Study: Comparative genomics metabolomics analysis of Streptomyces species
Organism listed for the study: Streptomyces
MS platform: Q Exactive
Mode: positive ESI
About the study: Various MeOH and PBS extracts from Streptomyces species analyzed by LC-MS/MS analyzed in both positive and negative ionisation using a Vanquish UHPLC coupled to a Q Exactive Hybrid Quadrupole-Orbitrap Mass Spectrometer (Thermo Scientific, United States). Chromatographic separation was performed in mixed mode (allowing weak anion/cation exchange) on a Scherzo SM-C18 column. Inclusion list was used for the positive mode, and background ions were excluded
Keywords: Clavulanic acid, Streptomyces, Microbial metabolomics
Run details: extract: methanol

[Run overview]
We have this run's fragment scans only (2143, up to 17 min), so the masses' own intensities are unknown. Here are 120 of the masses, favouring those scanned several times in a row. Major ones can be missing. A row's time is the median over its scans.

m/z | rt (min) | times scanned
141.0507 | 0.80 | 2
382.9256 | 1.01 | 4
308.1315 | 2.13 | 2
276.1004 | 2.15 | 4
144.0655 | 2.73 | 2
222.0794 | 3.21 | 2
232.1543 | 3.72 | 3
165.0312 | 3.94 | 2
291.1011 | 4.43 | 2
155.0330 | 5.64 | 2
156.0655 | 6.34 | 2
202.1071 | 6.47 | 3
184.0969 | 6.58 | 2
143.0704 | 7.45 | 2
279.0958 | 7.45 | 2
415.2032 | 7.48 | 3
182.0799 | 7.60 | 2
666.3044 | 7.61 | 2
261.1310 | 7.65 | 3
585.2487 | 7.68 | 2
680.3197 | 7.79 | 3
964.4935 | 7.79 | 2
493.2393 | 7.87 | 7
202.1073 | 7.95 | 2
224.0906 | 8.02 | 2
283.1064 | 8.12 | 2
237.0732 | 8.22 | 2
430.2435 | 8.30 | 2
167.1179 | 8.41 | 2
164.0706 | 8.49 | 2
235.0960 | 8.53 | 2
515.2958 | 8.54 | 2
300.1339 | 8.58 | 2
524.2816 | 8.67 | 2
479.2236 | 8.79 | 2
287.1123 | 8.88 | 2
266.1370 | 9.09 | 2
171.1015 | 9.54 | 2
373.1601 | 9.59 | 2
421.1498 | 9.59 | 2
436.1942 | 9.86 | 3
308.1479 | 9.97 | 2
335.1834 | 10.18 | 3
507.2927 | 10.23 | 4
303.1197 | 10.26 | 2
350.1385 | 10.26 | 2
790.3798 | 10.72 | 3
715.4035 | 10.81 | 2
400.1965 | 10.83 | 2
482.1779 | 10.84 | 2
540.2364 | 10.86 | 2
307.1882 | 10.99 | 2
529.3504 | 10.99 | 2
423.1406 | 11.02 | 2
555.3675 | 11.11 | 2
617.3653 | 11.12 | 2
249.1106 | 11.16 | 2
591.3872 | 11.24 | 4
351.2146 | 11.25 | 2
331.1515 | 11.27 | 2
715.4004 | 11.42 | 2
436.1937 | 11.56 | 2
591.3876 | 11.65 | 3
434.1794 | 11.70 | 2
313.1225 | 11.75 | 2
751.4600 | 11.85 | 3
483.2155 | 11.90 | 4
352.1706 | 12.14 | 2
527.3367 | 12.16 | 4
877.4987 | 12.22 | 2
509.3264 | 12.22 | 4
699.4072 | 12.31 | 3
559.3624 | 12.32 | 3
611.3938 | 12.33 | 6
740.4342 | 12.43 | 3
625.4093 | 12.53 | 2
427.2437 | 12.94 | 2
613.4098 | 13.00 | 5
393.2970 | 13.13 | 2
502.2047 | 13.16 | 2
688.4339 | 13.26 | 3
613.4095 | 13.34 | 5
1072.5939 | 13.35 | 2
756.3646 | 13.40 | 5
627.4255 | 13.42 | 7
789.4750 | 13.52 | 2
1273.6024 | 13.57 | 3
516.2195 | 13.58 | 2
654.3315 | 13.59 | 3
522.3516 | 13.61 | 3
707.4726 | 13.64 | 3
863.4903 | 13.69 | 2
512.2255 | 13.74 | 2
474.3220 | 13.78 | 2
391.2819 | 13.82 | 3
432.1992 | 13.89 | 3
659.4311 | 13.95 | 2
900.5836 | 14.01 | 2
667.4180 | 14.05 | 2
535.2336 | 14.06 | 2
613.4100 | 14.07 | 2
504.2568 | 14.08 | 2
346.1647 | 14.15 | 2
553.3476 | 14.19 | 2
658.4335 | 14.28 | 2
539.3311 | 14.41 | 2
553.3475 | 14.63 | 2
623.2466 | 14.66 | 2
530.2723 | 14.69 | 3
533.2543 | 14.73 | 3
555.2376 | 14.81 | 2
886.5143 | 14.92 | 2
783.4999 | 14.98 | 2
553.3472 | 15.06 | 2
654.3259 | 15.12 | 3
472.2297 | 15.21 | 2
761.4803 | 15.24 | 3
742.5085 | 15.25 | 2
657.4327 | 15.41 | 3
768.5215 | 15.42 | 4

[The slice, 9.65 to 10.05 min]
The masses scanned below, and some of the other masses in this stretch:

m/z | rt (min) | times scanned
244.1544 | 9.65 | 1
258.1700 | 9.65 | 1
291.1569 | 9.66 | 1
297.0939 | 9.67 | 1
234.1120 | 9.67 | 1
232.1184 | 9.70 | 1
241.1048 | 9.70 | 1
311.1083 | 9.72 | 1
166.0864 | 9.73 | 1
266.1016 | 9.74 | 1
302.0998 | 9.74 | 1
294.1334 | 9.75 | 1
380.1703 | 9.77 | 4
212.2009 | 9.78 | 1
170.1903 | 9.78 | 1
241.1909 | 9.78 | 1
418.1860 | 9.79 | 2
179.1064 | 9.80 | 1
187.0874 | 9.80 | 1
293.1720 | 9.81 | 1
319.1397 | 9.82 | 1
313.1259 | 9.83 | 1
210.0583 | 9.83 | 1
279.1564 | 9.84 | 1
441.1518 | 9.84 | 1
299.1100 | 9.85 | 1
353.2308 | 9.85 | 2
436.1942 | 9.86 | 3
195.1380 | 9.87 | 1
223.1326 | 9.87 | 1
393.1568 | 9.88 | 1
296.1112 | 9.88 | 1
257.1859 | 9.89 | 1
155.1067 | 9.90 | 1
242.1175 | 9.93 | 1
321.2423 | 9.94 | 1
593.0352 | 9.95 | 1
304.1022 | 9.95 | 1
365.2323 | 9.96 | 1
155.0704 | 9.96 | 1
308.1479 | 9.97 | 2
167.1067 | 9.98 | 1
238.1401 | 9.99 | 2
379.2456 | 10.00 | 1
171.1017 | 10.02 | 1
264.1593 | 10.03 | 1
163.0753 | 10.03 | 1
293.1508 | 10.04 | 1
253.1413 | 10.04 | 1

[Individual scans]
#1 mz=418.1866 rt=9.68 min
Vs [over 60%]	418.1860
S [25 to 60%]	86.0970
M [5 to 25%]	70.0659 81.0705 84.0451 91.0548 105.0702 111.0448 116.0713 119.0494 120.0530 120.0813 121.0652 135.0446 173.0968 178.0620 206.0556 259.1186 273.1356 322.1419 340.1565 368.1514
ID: Tentative composition C22H28NO7+.
Structure candidates for C22H27NO7 [M+H]+, most likely first:
- 20% Tirandamycin A, CC(C=CC(O)=C1C(=O)CNC1=O)=CC(C)C1OC2(C)OC(C(=O)C3OC32C)C1C
- 4% CC(C)C12OC1C1OC13C1(C)CCC4=C(COC4=O)C1CC1OC13C2OC(=O)CN
- 76% none of these

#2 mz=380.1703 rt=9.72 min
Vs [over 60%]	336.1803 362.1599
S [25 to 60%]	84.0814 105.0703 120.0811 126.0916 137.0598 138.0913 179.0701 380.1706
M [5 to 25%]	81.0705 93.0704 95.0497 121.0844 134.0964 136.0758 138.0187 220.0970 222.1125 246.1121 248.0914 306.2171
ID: Ion formula C19H26NO7+; adduct and structure open.

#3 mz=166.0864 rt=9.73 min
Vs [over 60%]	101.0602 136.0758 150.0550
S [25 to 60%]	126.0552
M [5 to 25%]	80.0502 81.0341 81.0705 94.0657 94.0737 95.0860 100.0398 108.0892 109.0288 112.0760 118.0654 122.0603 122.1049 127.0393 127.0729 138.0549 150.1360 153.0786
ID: Ion formula C9H12NO2+; adduct and structure open.

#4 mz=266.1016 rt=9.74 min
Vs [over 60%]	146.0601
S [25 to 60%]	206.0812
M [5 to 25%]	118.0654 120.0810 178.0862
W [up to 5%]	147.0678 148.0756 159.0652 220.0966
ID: Ion formula C13H16NO5+; adduct and structure open.

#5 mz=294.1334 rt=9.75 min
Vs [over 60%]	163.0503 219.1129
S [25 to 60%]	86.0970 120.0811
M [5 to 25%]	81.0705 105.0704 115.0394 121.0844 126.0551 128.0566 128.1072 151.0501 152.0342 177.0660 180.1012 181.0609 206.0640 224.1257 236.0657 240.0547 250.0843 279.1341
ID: By mass alone: 126.0551 C6H8NO2+, 120.0811 C8H10N+, 115.0394 C5H7O3+, 105.0704 C8H9+, 86.0970 C5H12N+. Commonly read as 120.0811 (phenylalanine immonium), 86.0970 (leucine or isoleucine immonium), though other structures fit. Formula: undetermined. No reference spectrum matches.

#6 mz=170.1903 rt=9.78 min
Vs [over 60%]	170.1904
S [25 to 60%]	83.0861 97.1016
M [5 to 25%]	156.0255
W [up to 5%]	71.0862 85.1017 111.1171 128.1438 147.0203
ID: Assigned ions: 111.1171 C8H15+, 97.1016 C7H13+, 83.0861 C6H11+, 71.0862 C5H11+. Ion formula C11H24N+; adduct and structure open.

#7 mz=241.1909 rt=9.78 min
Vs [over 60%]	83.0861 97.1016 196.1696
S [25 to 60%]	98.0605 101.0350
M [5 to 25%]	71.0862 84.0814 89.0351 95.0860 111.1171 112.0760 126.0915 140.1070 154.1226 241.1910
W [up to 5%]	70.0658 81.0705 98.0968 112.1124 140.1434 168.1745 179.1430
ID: Precursor loses CH3NO to 196.1696. Likely formula C13H24N2O2 ([M+H]+, ion C13H25N2O2+). Likely class: Carboxylic acids and derivatives.
Structure candidates for C13H24N2O2 [M+H]+, most likely first:
- 11% C=CCCCCCCCCCNC(=O)C(N)=O (in silico)
- 89% none of these

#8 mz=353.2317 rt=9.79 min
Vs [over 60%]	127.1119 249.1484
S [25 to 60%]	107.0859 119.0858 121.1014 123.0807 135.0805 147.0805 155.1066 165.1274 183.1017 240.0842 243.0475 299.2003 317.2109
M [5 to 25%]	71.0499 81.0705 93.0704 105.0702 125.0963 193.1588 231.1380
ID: Ion formula C20H33O5+; adduct and structure open.

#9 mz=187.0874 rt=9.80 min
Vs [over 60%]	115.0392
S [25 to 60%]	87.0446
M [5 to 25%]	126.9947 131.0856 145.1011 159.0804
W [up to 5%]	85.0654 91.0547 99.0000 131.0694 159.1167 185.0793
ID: By mass alone: 131.0856 C10H11+. Formula: undetermined. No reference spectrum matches.

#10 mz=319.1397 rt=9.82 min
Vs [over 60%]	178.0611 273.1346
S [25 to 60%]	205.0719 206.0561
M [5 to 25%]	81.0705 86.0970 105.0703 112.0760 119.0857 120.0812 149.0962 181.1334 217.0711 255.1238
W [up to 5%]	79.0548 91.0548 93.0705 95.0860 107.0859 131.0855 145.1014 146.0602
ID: Fragment formulas: 273.1346 C14H17N4O2+, 178.0611 C8H8N3O2+. Likely formula C15H18N4O4 ([M+H]+, ion C15H19N4O4+). Likely class: Carboxylic acids and derivatives.
Structure candidates for C15H18N4O4 [M+H]+, most likely first:
- 15% CCC(C)C(NC(=O)c1ccc2nc(C)[nH]c(=O)c2n1)C(=O)O (in silico)
- 85% none of these

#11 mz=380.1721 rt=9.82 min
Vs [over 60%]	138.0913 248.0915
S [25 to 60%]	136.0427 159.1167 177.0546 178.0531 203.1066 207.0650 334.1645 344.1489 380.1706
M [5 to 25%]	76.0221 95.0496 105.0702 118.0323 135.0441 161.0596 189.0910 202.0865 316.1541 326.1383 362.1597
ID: Likely formula C19H25NO7 ([M+H]+, ion C19H26NO7+).

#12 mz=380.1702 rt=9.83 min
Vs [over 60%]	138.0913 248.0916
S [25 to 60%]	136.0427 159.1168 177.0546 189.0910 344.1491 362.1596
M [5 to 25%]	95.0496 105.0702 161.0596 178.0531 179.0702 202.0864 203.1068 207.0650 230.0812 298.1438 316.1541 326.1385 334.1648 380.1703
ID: Likely formula C19H25NO7 ([M+H]+, ion C19H26NO7+).

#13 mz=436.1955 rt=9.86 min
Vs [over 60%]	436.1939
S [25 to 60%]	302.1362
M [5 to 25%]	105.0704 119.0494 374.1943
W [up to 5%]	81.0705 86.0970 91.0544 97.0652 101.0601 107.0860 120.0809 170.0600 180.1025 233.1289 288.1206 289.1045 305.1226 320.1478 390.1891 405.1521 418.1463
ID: Tentative composition C20H31NNaO8+.

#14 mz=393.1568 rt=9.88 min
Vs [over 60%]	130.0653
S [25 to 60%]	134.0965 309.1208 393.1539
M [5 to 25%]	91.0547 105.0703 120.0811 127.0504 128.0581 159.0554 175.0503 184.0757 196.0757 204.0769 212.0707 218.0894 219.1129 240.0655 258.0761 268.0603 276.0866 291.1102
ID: Fragment formulas: 240.0655 C14H10NO3+, 134.0965 C9H12N+, 130.0653 C9H8N+. Likely formula C21H20N4O4 ([M+H]+, ion C21H21N4O4+). Likely class: Carboxylic acids and derivatives.

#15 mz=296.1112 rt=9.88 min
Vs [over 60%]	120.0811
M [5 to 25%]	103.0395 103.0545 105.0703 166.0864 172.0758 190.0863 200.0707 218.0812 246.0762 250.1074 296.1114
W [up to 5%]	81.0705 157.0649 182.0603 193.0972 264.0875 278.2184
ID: Precursor loses CH2O2 to 250.1074. By mass alone: 120.0811 C8H10N+, 105.0703 C8H9+, 103.0545 C8H7+, 103.0395 C4H7O3+. Commonly read as 120.0811 (phenylalanine immonium), though other structures fit. Formula: undetermined. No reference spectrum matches.

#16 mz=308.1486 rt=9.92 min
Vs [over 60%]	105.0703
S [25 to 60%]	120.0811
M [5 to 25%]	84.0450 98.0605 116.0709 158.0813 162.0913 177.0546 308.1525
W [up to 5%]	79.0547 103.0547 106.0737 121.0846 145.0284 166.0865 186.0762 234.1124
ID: Precursor loses C6H10O4 to 162.0913, C8H13NO5 to 105.0703. Tentative composition C16H22NO5+. A better scan would help confirm this.

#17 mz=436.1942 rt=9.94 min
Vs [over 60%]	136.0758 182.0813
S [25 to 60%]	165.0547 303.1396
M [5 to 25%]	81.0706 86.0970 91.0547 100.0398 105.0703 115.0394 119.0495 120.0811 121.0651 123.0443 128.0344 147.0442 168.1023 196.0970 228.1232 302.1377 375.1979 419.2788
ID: Tentative composition C20H31NNaO8+. This ion alone may not settle the call.

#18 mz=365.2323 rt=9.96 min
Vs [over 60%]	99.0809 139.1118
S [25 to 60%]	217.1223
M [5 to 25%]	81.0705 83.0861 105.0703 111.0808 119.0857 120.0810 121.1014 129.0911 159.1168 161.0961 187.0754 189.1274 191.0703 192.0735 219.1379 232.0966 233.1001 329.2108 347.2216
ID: Ion formula C21H33O5+; adduct and structure open.

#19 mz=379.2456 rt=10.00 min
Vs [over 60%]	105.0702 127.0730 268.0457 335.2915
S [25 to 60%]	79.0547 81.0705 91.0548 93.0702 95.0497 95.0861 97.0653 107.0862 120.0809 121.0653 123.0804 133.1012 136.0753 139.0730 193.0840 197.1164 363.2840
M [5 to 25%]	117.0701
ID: By mass alone: 121.0653 C8H9O+, 105.0702 C8H9+, 95.0861 C7H11+, 91.0548 C7H7+, 81.0705 C6H9+. Commonly read as 91.0548 (benzyl or tropylium), though other structures fit. Formula: undetermined. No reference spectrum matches.

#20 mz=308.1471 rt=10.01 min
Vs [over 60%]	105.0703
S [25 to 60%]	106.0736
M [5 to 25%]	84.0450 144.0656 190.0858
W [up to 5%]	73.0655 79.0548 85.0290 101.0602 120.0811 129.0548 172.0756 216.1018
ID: By mass alone: 144.0656 C6H10NO3+, 105.0703 C8H9+, 84.0450 C4H6NO+. Formula: undetermined. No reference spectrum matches.

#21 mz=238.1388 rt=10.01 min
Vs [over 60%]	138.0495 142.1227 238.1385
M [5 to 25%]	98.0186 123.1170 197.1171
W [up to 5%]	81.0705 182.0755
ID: By mass alone: 123.1170 C9H15+. Formula: undetermined. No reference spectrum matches.

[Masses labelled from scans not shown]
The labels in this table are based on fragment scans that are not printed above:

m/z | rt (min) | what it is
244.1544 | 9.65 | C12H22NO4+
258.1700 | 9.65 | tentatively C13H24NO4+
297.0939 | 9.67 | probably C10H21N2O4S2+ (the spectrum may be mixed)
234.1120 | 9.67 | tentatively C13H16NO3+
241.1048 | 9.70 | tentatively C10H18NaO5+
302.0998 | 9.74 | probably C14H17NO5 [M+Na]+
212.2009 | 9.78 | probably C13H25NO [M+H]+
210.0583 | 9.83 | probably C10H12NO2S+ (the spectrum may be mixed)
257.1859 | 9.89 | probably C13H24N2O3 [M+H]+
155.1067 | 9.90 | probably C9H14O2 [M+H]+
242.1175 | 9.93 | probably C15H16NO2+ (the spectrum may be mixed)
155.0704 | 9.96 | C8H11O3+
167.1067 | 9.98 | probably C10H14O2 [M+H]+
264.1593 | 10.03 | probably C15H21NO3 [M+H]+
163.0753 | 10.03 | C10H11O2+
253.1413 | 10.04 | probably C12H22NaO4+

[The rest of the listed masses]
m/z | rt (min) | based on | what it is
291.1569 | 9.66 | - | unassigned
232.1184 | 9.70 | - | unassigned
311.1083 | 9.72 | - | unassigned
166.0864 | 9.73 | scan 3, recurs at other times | C9H12NO2+ (perhaps background, or a peak's tail)
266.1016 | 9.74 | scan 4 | C13H16NO5+
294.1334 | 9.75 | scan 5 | unassigned
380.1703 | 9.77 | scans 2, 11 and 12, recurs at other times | probably C19H25NO7 [M+H]+ (perhaps background, or a peak's tail)
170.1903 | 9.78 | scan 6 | C11H24N+
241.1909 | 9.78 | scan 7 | probably C13H24N2O2 [M+H]+
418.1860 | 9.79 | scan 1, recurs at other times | tentatively C22H28NO7+ (perhaps background, or a peak's tail)
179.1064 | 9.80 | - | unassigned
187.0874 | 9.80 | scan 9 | unassigned
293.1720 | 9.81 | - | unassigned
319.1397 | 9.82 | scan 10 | probably C15H18N4O4 [M+H]+
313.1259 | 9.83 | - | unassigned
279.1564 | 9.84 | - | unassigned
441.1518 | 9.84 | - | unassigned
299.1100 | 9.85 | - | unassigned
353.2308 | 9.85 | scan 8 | C20H33O5+
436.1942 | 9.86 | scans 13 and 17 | tentatively C20H31NNaO8+
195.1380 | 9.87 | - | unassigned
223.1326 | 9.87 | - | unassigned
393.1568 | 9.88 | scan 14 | probably C21H20N4O4 [M+H]+
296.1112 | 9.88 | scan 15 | unassigned
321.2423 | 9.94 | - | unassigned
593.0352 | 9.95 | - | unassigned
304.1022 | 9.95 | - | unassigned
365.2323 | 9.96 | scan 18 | C21H33O5+
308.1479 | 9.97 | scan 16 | tentatively C16H22NO5+
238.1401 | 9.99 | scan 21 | unassigned
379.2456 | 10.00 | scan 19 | unassigned
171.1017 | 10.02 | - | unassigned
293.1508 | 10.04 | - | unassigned